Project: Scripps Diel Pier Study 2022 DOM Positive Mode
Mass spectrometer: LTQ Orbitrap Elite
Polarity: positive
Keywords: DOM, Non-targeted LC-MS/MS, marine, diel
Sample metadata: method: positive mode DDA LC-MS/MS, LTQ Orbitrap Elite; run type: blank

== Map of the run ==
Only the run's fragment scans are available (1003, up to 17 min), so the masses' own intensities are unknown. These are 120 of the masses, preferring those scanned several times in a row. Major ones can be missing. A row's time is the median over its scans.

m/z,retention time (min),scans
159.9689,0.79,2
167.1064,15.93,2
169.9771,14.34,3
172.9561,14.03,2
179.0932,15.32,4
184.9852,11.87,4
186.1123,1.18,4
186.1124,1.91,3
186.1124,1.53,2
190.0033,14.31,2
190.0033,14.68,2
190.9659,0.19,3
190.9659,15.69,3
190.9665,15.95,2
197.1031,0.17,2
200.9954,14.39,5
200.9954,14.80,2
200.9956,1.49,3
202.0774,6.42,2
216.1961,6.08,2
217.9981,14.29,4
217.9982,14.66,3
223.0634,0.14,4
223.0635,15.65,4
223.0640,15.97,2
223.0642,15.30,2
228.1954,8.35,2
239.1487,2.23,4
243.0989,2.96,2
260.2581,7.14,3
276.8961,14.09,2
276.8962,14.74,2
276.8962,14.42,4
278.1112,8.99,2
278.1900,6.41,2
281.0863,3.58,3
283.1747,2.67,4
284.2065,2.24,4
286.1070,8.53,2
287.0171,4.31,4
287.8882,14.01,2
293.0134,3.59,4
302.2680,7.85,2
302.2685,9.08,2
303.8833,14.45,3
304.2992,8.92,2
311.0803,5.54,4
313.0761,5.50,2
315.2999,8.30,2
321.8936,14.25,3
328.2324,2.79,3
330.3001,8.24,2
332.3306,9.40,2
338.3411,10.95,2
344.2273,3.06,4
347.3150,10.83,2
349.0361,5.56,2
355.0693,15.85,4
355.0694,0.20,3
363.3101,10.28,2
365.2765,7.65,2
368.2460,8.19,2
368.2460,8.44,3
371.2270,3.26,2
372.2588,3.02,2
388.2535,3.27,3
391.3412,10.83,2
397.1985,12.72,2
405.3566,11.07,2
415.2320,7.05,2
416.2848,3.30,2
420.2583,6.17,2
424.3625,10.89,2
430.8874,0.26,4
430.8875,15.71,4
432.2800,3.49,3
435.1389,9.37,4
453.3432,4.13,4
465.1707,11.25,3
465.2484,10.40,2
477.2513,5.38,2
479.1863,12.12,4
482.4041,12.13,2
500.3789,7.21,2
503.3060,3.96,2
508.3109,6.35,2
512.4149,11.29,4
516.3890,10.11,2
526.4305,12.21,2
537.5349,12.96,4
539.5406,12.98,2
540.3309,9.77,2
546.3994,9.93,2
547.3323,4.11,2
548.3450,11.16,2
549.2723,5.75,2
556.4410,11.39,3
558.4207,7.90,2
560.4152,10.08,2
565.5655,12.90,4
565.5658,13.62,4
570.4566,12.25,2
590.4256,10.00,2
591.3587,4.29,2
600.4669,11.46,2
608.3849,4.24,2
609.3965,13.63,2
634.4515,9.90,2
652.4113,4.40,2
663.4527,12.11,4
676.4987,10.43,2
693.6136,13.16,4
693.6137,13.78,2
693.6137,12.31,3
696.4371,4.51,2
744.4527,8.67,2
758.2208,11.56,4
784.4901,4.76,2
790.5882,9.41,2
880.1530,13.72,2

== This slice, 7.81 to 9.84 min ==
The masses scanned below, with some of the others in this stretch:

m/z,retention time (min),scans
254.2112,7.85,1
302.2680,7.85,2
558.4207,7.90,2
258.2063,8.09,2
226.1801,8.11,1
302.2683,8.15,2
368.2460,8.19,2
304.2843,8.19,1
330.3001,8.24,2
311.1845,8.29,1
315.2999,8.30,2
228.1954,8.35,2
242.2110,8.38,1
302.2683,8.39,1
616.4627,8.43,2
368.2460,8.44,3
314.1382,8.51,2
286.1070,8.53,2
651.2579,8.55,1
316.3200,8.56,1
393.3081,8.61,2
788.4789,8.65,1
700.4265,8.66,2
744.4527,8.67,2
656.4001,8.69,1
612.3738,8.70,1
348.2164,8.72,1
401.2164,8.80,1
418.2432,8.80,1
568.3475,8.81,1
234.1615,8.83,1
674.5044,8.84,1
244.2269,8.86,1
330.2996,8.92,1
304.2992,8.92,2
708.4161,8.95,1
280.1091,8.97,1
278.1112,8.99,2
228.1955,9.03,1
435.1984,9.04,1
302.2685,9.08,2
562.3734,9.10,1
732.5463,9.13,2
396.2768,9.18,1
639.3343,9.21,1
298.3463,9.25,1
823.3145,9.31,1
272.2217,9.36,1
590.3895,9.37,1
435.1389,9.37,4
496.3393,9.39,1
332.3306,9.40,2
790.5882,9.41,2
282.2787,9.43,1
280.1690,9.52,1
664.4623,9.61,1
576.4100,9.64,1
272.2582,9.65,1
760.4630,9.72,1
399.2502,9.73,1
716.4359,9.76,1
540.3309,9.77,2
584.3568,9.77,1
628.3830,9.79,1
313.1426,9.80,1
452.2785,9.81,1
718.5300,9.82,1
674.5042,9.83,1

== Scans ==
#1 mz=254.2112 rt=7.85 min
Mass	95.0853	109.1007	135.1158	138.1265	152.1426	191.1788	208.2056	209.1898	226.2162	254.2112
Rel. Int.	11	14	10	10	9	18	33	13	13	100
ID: Composition C15H28NO2+; not identified further. (p = 0.96).
Peaks: 95.0853 = C7H11+; 109.1007 = C8H13+; 135.1158 = C10H15+; 138.1265 = C9H16N+; 152.1426 = C10H18N+; 191.1788 = C14H23+ loss of CH5NO2; 208.2056 = C14H26N+ loss of CH2O2; 209.1898 = C14H25O+ loss of CH3NO; 226.2162 = C14H28NO+ loss of CO; 254.2112 = precursor

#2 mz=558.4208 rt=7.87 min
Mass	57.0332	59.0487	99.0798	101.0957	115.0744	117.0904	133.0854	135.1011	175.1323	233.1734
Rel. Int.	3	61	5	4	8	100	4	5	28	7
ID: C27H56O10, seen as [M+NH4]+; assigned to PPG (9), CC(O)COC(C)COC(C)COC(C)COC(C)COC(C)COC(C)COC(C)COC(C)CO. (p = 0.93). Class: Organooxygen compounds.
Chance of each structure for C27H56O10 [M+NH4]+: PPG (9), CC(O)COC(C)COC(C)COC(C)COC(C)COC(C)COC(C)COC(C)COC(C)CO: 93%; other: 7%
Peaks: 59.0487 = C3H7O+; 99.0798 = C6H11O+; 115.0744 = C6H11O2+; 117.0904 = C6H13O2+; 135.1011 = C6H15O3+; 175.1323 = C9H19O3+; 233.1734 = C12H25O4+

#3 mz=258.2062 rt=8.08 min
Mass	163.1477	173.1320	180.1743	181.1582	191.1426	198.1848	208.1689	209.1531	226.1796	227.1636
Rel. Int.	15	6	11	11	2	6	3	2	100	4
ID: C14H28NO3+; most likely C14H27NO3 as [M+H]+. No structure assigned. (p = 0.97). Class: Fatty Acyls.
Chance of each structure for C14H27NO3 [M+H]+: COC(=O)CCCCCCCCCCCC(N)=O (in silico): 9%; 14-amino-14-oxotetradecanoic acid, NC(=O)CCCCCCCCCCCCC(=O)O (in silico): 3%; other: 88%
Peaks: 163.1477 = C12H19+; 173.1320 = C13H17+; 180.1743 = C12H22N+ loss of C2H6O3; 181.1582 = C12H21O+ loss of C2H7NO2; 198.1848 = C12H24NO+ loss of C2H4O2; 226.1796 = C13H24NO2+ loss of CH4O

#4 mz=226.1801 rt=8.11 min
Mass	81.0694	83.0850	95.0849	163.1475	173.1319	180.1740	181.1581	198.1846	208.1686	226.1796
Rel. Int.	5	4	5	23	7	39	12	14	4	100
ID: Composition C13H24NO2+; not identified further. (p = 1.00).
Peaks: 81.0694 = C6H9+; 83.0850 = C6H11+; 95.0849 = C7H11+; 163.1475 = C12H19+ loss of CH5NO2; 173.1319 = C13H17+ loss of 2 H2O + NH3; 180.1740 = C12H22N+ loss of CH2O2; 181.1581 = C12H21O+ loss of CH3NO; 198.1846 = C12H24NO+ loss of CO; 208.1686 = C13H22NO+ loss of H2O; 226.1796 = precursor

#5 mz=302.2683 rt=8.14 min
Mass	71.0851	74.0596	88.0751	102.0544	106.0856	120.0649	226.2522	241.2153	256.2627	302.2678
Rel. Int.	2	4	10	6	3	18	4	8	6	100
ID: Ion formula probably C17H36NO3+. This spectrum alone may not be enough to confirm it. (p = 0.67).
Chance of each structure for C17H35NO3 [M+H]+: CCCCCCCCCCCCCNC(C(=O)O)C(C)O: 10%; N,N-bis(2-hydroxyethyl)tridecanamide, CCCCCCCCCCCCC(=O)N(CCO)CCO: 4%; other: 86%
Peaks: 71.0851 = C5H11+; 74.0596 = C3H8NO+; 88.0751 = C4H10NO+; 102.0544 = C4H8NO2+; 106.0856 = C4H12NO2+; 120.0649 = C4H10NO3+; 226.2522 = C15H32N+ loss of C2H4O3; 241.2153 = C15H29O2+ loss of C2H7NO; 256.2627 = C16H34NO+ loss of CH2O2; 302.2678 = precursor

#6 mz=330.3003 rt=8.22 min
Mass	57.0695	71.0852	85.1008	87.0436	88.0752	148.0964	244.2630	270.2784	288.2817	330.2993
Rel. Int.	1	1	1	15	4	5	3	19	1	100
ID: Composition C19H40NO3+; not identified further. (p = 0.98).
Chance of each structure for C19H39NO3 [M+H]+: CCCCCCCCCCCCCN(CCO)CCOC(C)=O (in silico): 14%; other: 86%
Peaks: 71.0852 = C5H11+; 85.1008 = C6H13+; 87.0436 = C4H7O2+; 88.0752 = C4H10NO+; 148.0964 = C6H14NO3+; 244.2630 = C15H34NO+ loss of C4H6O2; 270.2784 = C17H36NO+ loss of C2H4O2; 330.2993 = precursor

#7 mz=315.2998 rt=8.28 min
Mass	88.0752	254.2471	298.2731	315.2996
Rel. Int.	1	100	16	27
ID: C18H39N2O2+; most likely C18H38N2O2 as [M+H]+. No structure assigned. (p = 0.99).
Chance of each structure for C18H38N2O2 [M+H]+: N-[2-(2-hydroxyethylamino)ethyl]tetradecanamide, CCCCCCCCCCCCCC(=O)NCCNCCO: 18%; other: 82%
Peaks: 254.2471 = C16H32NO+ loss of C2H7NO; 298.2731 = C18H36NO2+ loss of NH3; 315.2996 = precursor

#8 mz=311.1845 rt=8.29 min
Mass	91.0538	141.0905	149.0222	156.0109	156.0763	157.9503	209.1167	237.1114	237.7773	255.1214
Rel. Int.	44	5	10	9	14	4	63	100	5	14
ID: C17H27O5+; most likely C17H26O5 as [M+H]+. No structure assigned. This scan alone may not settle the call. (p = 0.77).
Peaks: 91.0538 = C7H7+; 141.0905 = C8H13O2+; 149.0222 = C8H5O3+; 209.1167 = C12H17O3+; 237.1114 = C13H17O4+ loss of C4H10O; 255.1214 = C13H19O5+ loss of C4H8

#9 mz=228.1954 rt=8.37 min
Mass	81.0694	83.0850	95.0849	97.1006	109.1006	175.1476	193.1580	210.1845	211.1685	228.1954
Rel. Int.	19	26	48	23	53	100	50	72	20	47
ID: Composition C13H26NO2+; not identified further. (p = 1.00). Class: Fatty Acyls.
Peaks: 81.0694 = C6H9+; 83.0850 = C6H11+; 95.0849 = C7H11+; 97.1006 = C7H13+; 109.1006 = C8H13+; 175.1476 = C13H19+ loss of 2 H2O + NH3; 193.1580 = C13H21O+ loss of H2O + NH3; 210.1845 = C13H24NO+ loss of H2O; 211.1685 = C13H23O2+ loss of NH3; 228.1954 = precursor

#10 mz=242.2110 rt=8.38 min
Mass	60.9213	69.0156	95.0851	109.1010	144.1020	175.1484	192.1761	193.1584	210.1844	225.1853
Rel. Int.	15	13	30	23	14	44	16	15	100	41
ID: Precursor loses CH4O to 210.1844. Fragments with one fitting formula: 109.1010 C8H13+, 95.0851 C7H11+. Formula: undetermined. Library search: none.

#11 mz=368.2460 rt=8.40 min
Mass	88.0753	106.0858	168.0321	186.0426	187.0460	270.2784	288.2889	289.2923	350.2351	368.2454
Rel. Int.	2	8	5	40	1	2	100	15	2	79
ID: C17H38NO5S+; most likely C17H37NO5S as [M+H]+. No structure assigned. (p = 0.72). Class: Organic sulfuric acids and derivatives.
Peaks: 106.0858 = C4H12NO2+; 168.0321 = C4H10NO4S+; 186.0426 = C4H12NO5S+; 288.2889 = C17H38NO2+ loss of SO3; 368.2454 = precursor

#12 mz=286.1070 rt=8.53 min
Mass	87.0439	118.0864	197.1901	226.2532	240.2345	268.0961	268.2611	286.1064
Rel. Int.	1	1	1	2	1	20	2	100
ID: C16H16NO4+; most likely C16H15NO4 as [M+H]+. No structure assigned. (p = 0.96).
Chance of each structure for C16H15NO4 [M+H]+: Coumarin 343, O=C(O)c1cc2cc3c4c(c2oc1=O)CCCN4CCC3: 49%; other: 51%
Peaks: 268.0961 = C16H14NO3+ loss of H2O; 286.1064 = precursor

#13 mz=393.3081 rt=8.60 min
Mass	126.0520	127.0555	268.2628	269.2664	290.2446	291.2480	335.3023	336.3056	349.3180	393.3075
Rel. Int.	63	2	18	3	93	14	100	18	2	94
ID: [M+Na]+ of C21H42N2O3; probably Myristamidopropyl betaine, CCCCCCCCCCCCCC(=O)NCCC[N+](C)(C)CC(=O)[O-] or a near isomer. (p = 0.73). Class: Carboxylic acids and derivatives.
Peaks: 126.0520 = C4H9NNaO2+; 268.2628 = C17H34NO+; 290.2446 = C17H33NNaO+; 335.3023 = C19H40N2NaO+ loss of C2H2O2; 393.3075 = precursor

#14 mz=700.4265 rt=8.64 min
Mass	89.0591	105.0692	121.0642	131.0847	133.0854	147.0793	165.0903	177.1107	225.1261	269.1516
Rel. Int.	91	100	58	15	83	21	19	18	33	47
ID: C36H62NO12+; most likely C36H58O12 as [M+NH4]+. No structure assigned. (p = 0.93).
Peaks: 89.0591 = C4H9O2+; 105.0692 = C8H9+; 121.0642 = C8H9O+; 131.0847 = C10H11+; 147.0793 = C10H11O+; 165.0903 = C10H13O2+; 177.1107 = C8H17O4+; 225.1261 = C16H17O+; 269.1516 = C18H21O2+

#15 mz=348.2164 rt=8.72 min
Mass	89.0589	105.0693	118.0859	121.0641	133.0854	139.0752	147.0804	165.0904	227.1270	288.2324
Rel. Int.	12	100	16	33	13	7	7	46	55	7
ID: Composition C20H30NO4+; not identified further. (p = 1.00).
Peaks: 105.0693 = C8H9+; 121.0641 = C8H9O+; 139.0752 = C8H11O2+; 147.0804 = C10H11O+; 165.0904 = C10H13O2+; 227.1270 = C12H19O4+

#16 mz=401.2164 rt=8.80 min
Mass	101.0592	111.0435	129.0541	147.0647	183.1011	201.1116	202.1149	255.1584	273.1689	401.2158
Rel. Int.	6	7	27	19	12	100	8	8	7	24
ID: Composition C20H33O8+; not identified further. (p = 1.00). Class: Carboxylic acids and derivatives.
Peaks: 101.0592 = C5H9O2+; 111.0435 = C6H7O2+; 129.0541 = C6H9O3+; 147.0647 = C6H11O4+; 183.1011 = C10H15O3+; 201.1116 = C10H17O4+; 255.1584 = C14H23O4+; 273.1689 = C14H25O5+; 401.2158 = precursor

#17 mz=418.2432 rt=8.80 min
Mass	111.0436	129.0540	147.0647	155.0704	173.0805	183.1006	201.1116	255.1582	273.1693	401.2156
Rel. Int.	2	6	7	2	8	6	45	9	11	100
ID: [M+NH4]+ of C20H32O8; best candidate, uncertain: (AA-BD)2 cylic, O=C1CCCCC(=O)OCCCCOC(=O)CCCCC(=O)OCCCCO1. (p = 0.69). Class: Carboxylic acids and derivatives.
Chance of each structure for C20H32O8 [M+NH4]+: (AA-BD)2 cylic, O=C1CCCCC(=O)OCCCCOC(=O)CCCCC(=O)OCCCCO1: 69%; other: 31%
Peaks: 129.0540 = C6H9O3+; 147.0647 = C6H11O4+; 173.0805 = C8H13O4+; 183.1006 = C10H15O3+; 201.1116 = C10H17O4+; 255.1582 = C14H23O4+; 273.1693 = C14H25O5+; 401.2156 = C20H33O8+ loss of NH3

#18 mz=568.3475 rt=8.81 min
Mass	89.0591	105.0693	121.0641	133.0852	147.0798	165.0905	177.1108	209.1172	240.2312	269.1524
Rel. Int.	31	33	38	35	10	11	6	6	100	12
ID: Composition C30H50NO9+; not identified further. (p = 0.92).
Peaks: 89.0591 = C4H9O2+; 105.0693 = C8H9+; 121.0641 = C8H9O+; 147.0798 = C10H11O+; 165.0905 = C10H13O2+; 177.1108 = C8H17O4+; 240.2312 = C15H30NO+; 269.1524 = C18H21O2+

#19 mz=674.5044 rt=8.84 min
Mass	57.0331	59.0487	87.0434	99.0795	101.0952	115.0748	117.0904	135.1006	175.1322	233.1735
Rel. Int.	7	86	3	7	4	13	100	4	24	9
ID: C33H68O12, seen as [M+NH4]+; assigned to PPG (11), CC(O)COC(C)COC(C)COC(C)COC(C)COC(C)COC(C)COC(C)COC(C)COC(C)COC(C)CO. (p = 0.92). Class: Organooxygen compounds.
Chance of each structure for C33H68O12 [M+NH4]+: PPG (11), CC(O)COC(C)COC(C)COC(C)COC(C)COC(C)COC(C)COC(C)COC(C)COC(C)COC(C)CO: 92%; other: 8%
Peaks: 57.0331 = C3H5O+; 59.0487 = C3H7O+; 99.0795 = C6H11O+; 101.0952 = C6H13O+; 115.0748 = C6H11O2+; 117.0904 = C6H13O2+; 175.1322 = C9H19O3+; 233.1735 = C12H25O4+

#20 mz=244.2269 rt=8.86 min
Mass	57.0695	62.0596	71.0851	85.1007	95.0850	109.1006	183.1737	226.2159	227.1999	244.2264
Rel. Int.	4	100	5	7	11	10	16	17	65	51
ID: Level 2: N-lauroylethanolamine | C14H29NO2 | [M+H]+ | CCCCCCCCCCCC(=O)NCCO In shorthand, NAE 12:0. Chain, branch and double-bond positions are not determined. Class: Organic nitrogen compounds > Organonitrogen compounds.
Peaks: 57.0695 = C4H9+; 62.0596 = C2H8NO+; 71.0851 = C5H11+; 85.1007 = C6H13+; 95.0850 = C7H11+; 109.1006 = C8H13+; 183.1737 = C12H23O+ loss of C2H7NO; 226.2159 = C14H28NO+ loss of H2O; 227.1999 = C14H27O2+ loss of NH3; 244.2264 = precursor

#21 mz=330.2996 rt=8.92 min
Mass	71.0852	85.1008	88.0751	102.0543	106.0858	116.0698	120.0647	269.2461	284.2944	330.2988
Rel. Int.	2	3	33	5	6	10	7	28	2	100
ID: C19H40NO3+; most likely C19H39NO3 as [M+H]+. No structure assigned. (p = 0.91). Class: Fatty Acyls.
Chance of each structure for C19H39NO3 [M+H]+: N,N-bis(2-hydroxyethyl)pentadecanamide, CCCCCCCCCCCCCCC(=O)N(CCO)CCO: 53%; other: 47%
Peaks: 71.0852 = C5H11+; 85.1008 = C6H13+; 88.0751 = C4H10NO+; 102.0543 = C4H8NO2+; 106.0858 = C4H12NO2+; 116.0698 = C5H10NO2+; 120.0647 = C4H10NO3+; 269.2461 = C17H33O2+ loss of C2H7NO; 284.2944 = C18H38NO+ loss of CH2O2; 330.2988 = precursor

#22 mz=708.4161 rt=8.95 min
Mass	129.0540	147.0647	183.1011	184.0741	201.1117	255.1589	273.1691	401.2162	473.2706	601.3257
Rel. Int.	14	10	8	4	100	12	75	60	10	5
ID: C34H62NO14+; most likely C34H58O14 as [M+NH4]+. No structure assigned. (p = 0.85).
Peaks: 129.0540 = C6H9O3+; 147.0647 = C6H11O4+; 183.1011 = C10H15O3+; 201.1117 = C10H17O4+; 273.1691 = C14H25O5+; 401.2162 = C20H33O8+; 473.2706 = C24H41O9+

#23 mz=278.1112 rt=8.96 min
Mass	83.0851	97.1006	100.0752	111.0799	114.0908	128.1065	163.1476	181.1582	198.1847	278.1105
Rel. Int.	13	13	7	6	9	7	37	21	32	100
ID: C12H25BrNO+; most likely C12H24BrNO as [M+H]+. No structure assigned. (p = 0.70).
Chance of each structure for C12H24BrNO [M+H]+: 12-bromododecanamide, NC(=O)CCCCCCCCCCCBr: 37%; other: 63%
Peaks: 83.0851 = C6H11+; 97.1006 = C7H13+; 100.0752 = C5H10NO+; 111.0799 = C7H11O+; 114.0908 = C6H12NO+; 128.1065 = C7H14NO+; 198.1847 = C12H24NO+ loss of HBr; 278.1105 = precursor

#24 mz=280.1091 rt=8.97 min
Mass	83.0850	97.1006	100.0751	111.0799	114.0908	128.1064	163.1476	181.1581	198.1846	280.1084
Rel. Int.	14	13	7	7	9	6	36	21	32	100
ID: Fragments with one fitting formula: 163.1476 C12H19+, 128.1064 C7H14NO+, 114.0908 C6H12NO+, 111.0799 C7H11O+, 100.0751 C5H10NO+, 97.1006 C7H13+, 83.0850 C6H11+. Formula: undetermined. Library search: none.

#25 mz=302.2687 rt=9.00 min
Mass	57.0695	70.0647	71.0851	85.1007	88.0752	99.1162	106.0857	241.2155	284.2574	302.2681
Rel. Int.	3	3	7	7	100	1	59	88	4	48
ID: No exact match. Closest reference: Lauryl diethanolamide, CCCCCCCCCCCC(=O)N(CCO)CCO ([M+H]+ 288.2533), shifted by +14.0157 (+CH2). (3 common, 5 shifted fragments) Likely C17H35NO3, observed as [M+H]+. Reads as one more CH2 (methylated form or homolog). Treat the relationship as a lead only.
Peaks: 57.0695 = C4H9+; 70.0647 = C4H8N+; 71.0851 = C5H11+; 85.1007 = C6H13+; 88.0752 = C4H10NO+; 99.1162 = C7H15+; 106.0857 = C4H12NO2+; 241.2155 = C15H29O2+ loss of C2H7NO; 284.2574 = C17H34NO2+ loss of H2O; 302.2681 = precursor

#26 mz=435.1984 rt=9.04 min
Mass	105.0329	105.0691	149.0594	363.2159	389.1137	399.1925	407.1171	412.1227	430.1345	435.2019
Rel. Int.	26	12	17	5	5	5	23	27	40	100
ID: Fragments with one fitting formula: 105.0691 C8H9+. Formula: undetermined. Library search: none.

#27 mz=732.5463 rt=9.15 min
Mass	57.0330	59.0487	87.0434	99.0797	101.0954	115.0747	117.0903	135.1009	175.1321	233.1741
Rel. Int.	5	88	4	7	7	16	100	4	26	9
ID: C36H74O13, seen as [M+NH4]+; assigned to PPG (12), CC(O)COC(C)COC(C)COC(C)COC(C)COC(C)COC(C)COC(C)COC(C)COC(C)COC(C)COC(C)CO. (p = 0.93). Class: Organooxygen compounds.
Chance of each structure for C36H74O13 [M+NH4]+: PPG (12), CC(O)COC(C)COC(C)COC(C)COC(C)COC(C)COC(C)COC(C)COC(C)COC(C)COC(C)COC(C)CO: 93%; other: 7%
Peaks: 57.0330 = C3H5O+; 59.0487 = C3H7O+; 87.0434 = C4H7O2+; 99.0797 = C6H11O+; 101.0954 = C6H13O+; 115.0747 = C6H11O2+; 117.0903 = C6H13O2+; 135.1009 = C6H15O3+; 175.1321 = C9H19O3+; 233.1741 = C12H25O4+

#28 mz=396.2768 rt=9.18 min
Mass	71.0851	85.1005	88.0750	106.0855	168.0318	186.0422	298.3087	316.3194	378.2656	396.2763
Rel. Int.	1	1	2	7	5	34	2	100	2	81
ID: Precursor loses SO3 to 316.3194. Fragments with one fitting formula: 106.0855 C4H12NO2+. Formula candidates: C19H42NO5S+, score 0.41. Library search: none.

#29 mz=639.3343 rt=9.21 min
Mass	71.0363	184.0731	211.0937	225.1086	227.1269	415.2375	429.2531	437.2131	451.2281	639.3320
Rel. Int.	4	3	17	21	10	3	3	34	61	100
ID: C31H52NaO12+; most likely C31H52O12 as [M+Na]+. No structure assigned. (p = 0.97). Class: Glycerolipids.
Peaks: 211.0937 = C9H16NaO4+; 225.1086 = C10H18NaO4+; 227.1269 = C12H19O4+; 437.2131 = C21H34NaO8+; 451.2281 = C22H36NaO8+; 639.3320 = precursor

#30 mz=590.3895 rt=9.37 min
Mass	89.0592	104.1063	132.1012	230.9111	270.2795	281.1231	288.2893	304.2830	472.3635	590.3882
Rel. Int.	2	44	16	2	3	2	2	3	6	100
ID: Fragments with one fitting formula: 132.1012 C6H14NO2+, 104.1063 C5H14NO+. Often a marker: 104.1063 (choline); isomers are possible. Formula: undetermined. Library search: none.

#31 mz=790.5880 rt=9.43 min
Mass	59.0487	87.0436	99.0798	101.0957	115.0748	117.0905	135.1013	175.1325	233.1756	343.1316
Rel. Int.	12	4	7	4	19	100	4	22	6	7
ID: Likely CC(O)COC(C)COC(C)COC(C)COC(C)COC(C)COC(C)COC(C)COC(C)COC(C)COC(C)COC(C)COC(C)CO (C39H80O14, [M+NH4]+). (p = 0.74). Class: Organooxygen compounds.
Chance of each structure for C39H80O14 [M+NH4]+: CC(O)COC(C)COC(C)COC(C)COC(C)COC(C)COC(C)COC(C)COC(C)COC(C)COC(C)COC(C)COC(C)CO: 74%; other: 26%
Peaks: 59.0487 = C3H7O+; 99.0798 = C6H11O+; 101.0957 = C6H13O+; 115.0748 = C6H11O2+; 117.0905 = C6H13O2+; 175.1325 = C9H19O3+

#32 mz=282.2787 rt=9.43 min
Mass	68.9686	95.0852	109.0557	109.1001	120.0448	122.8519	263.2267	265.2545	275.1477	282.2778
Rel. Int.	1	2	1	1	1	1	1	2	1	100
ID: Composition C18H36NO+; not identified further.

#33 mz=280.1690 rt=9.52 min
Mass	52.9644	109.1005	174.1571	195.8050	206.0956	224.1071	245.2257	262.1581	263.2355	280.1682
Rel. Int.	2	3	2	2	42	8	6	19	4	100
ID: Composition C19H22NO+; not identified further. (p = 0.98).
Peaks: 109.1005 = C8H13+; 206.0956 = C15H12N+ loss of C4H10O; 262.1581 = C19H20N+ loss of H2O; 280.1682 = precursor

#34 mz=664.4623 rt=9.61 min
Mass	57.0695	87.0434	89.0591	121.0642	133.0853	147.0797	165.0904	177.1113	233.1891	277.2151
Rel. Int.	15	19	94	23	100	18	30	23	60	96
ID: C34H66NO11+; most likely C34H62O11 as [M+NH4]+. No structure assigned. (p = 0.96).
Chance of each structure for C34H62O11 [M+NH4]+: Oxtoxynol-10, CC(C)(C)CC(C)(C)c1ccc(OCCOCCOCCOCCOCCOCCOCCOCCOCCOCCO)cc1: 48%; CCCCCCCCc1ccc(OCCOCCOCCOCCOCCOCCOCCOCCOCCOCCO)cc1: 10%; other: 42%
Peaks: 57.0695 = C4H9+; 87.0434 = C4H7O2+; 89.0591 = C4H9O2+; 121.0642 = C8H9O+; 147.0797 = C10H11O+; 165.0904 = C10H13O2+; 177.1113 = C8H17O4+; 233.1891 = C16H25O+; 277.2151 = C18H29O2+

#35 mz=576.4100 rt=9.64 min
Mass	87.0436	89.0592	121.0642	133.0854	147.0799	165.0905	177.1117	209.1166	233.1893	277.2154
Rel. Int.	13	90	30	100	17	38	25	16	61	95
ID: Composition C30H58NO9+; not identified further. (p = 1.00).
Peaks: 87.0436 = C4H7O2+; 89.0592 = C4H9O2+; 121.0642 = C8H9O+; 147.0799 = C10H11O+; 165.0905 = C10H13O2+; 177.1117 = C8H17O4+; 209.1166 = C12H17O3+; 233.1893 = C16H25O+; 277.2154 = C18H29O2+

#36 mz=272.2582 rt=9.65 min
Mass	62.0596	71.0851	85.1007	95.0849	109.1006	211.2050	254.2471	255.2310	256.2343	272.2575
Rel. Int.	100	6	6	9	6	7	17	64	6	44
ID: [M+H]+ of NAE 14:0, C16H33NO2 (rule-based lipid annotation).
Peaks: 62.0596 = C2H8NO+; 71.0851 = C5H11+; 85.1007 = C6H13+; 95.0849 = C7H11+; 109.1006 = C8H13+; 211.2050 = C14H27O+ loss of C2H7NO; 254.2471 = C16H32NO+ loss of H2O; 255.2310 = C16H31O2+ loss of NH3; 272.2575 = precursor

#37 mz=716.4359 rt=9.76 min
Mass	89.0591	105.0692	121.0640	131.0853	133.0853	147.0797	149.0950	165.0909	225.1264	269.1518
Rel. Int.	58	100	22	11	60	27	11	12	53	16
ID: Ion formula probably C40H62NO10+. (p = 0.57).
Peaks: 105.0692 = C8H9+; 121.0640 = C8H9O+; 131.0853 = C10H11+; 147.0797 = C10H11O+; 149.0950 = C10H13O+; 165.0909 = C10H13O2+; 225.1264 = C16H17O+; 269.1518 = C18H21O2+

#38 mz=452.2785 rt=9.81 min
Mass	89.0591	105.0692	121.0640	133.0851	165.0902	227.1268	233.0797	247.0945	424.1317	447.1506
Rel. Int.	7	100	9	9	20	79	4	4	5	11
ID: Formula candidates: C28H38NO4+, score 0.75. Assuming C28H38NO4+: assigned ions: 247.0945 C14H15O4+, 227.1268 C12H19O4+, 165.0902 C10H13O2+, 121.0640 C8H9O+, 105.0692 C8H9+. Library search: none.

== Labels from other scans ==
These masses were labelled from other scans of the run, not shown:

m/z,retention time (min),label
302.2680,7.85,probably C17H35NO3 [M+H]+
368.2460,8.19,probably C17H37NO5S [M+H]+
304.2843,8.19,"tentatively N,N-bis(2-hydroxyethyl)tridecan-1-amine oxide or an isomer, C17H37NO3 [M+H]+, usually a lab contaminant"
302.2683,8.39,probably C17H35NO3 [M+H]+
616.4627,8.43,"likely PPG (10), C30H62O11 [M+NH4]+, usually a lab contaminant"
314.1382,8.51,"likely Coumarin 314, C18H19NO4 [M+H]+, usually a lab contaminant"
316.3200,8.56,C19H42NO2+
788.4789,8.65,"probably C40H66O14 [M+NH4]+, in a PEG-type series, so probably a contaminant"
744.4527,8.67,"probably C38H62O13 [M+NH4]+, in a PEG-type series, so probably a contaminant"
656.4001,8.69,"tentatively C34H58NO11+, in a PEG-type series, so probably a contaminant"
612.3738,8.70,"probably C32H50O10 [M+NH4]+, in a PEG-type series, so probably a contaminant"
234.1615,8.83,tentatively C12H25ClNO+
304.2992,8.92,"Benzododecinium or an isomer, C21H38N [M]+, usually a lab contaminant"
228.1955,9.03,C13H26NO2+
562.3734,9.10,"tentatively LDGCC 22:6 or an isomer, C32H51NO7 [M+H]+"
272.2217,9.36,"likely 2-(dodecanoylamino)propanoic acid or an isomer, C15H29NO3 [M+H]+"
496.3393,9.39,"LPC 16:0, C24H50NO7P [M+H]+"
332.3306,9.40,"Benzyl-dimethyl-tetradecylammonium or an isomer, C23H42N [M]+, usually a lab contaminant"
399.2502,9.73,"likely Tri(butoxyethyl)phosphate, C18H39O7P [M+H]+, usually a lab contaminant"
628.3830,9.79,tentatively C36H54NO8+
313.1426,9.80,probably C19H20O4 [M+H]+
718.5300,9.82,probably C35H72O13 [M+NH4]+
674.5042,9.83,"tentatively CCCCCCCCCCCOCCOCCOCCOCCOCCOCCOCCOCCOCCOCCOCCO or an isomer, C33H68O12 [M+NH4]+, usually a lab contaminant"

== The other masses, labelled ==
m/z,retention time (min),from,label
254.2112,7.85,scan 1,C15H28NO2+
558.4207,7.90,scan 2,"PPG (9), C27H56O10 [M+NH4]+, usually a lab contaminant"
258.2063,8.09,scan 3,probably C14H27NO3 [M+H]+
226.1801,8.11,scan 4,C13H24NO2+
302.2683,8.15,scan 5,tentatively C17H36NO3+
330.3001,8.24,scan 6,C19H40NO3+
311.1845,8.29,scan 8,probably C17H26O5 [M+H]+
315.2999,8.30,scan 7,probably C18H38N2O2 [M+H]+
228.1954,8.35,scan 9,C13H26NO2+
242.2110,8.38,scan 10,unknown
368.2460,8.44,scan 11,probably C17H37NO5S [M+H]+
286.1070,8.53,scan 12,probably C16H15NO4 [M+H]+
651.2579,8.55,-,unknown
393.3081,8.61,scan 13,"likely Myristamidopropyl betaine or an isomer, C21H42N2O3 [M+Na]+, usually a lab contaminant"
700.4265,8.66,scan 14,"probably C36H58O12 [M+NH4]+, in a PEG-type series, so probably a contaminant"
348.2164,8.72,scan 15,C20H30NO4+
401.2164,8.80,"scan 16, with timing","probably [M+H]+ of the molecule that gives 418.2432 (tentatively (AA-BD)2 cylic), usually a lab contaminant"
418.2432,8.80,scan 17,"tentatively (AA-BD)2 cylic, C20H32O8 [M+NH4]+, usually a lab contaminant"
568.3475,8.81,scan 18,"C30H50NO9+, in a PEG-type series, so probably a contaminant"
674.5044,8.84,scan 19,"PPG (11), C33H68O12 [M+NH4]+, usually a lab contaminant"
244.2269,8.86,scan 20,"putatively N-lauroylethanolamine or an isomer, C14H29NO2 [M+H]+"
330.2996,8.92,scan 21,probably C19H39NO3 [M+H]+
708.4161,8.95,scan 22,probably C34H58O14 [M+NH4]+
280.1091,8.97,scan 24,unknown
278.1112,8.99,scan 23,probably C12H24BrNO [M+H]+
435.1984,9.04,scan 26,unknown
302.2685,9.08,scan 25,probably C17H35NO3 [M+H]+
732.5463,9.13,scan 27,"PPG (12), C36H74O13 [M+NH4]+, usually a lab contaminant"
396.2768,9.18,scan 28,unknown
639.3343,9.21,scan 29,probably C31H52O12 [M+Na]+
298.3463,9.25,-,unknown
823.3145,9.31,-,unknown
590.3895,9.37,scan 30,unknown
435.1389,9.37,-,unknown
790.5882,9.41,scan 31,"likely CC(O)COC(C)COC(C)COC(C)COC(C)COC(C)COC(C)COC(C)COC(C)COC(C)COC(C)COC(C)COC(C)CO, C39H80O14 [M+NH4]+, usually a lab contaminant"
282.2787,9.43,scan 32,probably C18H36NO+
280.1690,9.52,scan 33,C19H22NO+
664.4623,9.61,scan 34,probably C34H62O11 [M+NH4]+
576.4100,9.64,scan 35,C30H58NO9+
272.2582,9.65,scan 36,"NAE 14:0, C16H33NO2 [M+H]+"
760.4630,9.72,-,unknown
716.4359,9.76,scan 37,tentatively C40H62NO10+
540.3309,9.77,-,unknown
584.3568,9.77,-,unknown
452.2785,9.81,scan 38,unknown

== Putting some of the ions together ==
- At 8.80 min, 2 masses probably come from one molecule, tentatively (AA-BD)2 cylic (C20H32O8), usually a lab contaminant: 418.2432 [M+NH4]+ and 401.2164 [M+H]+.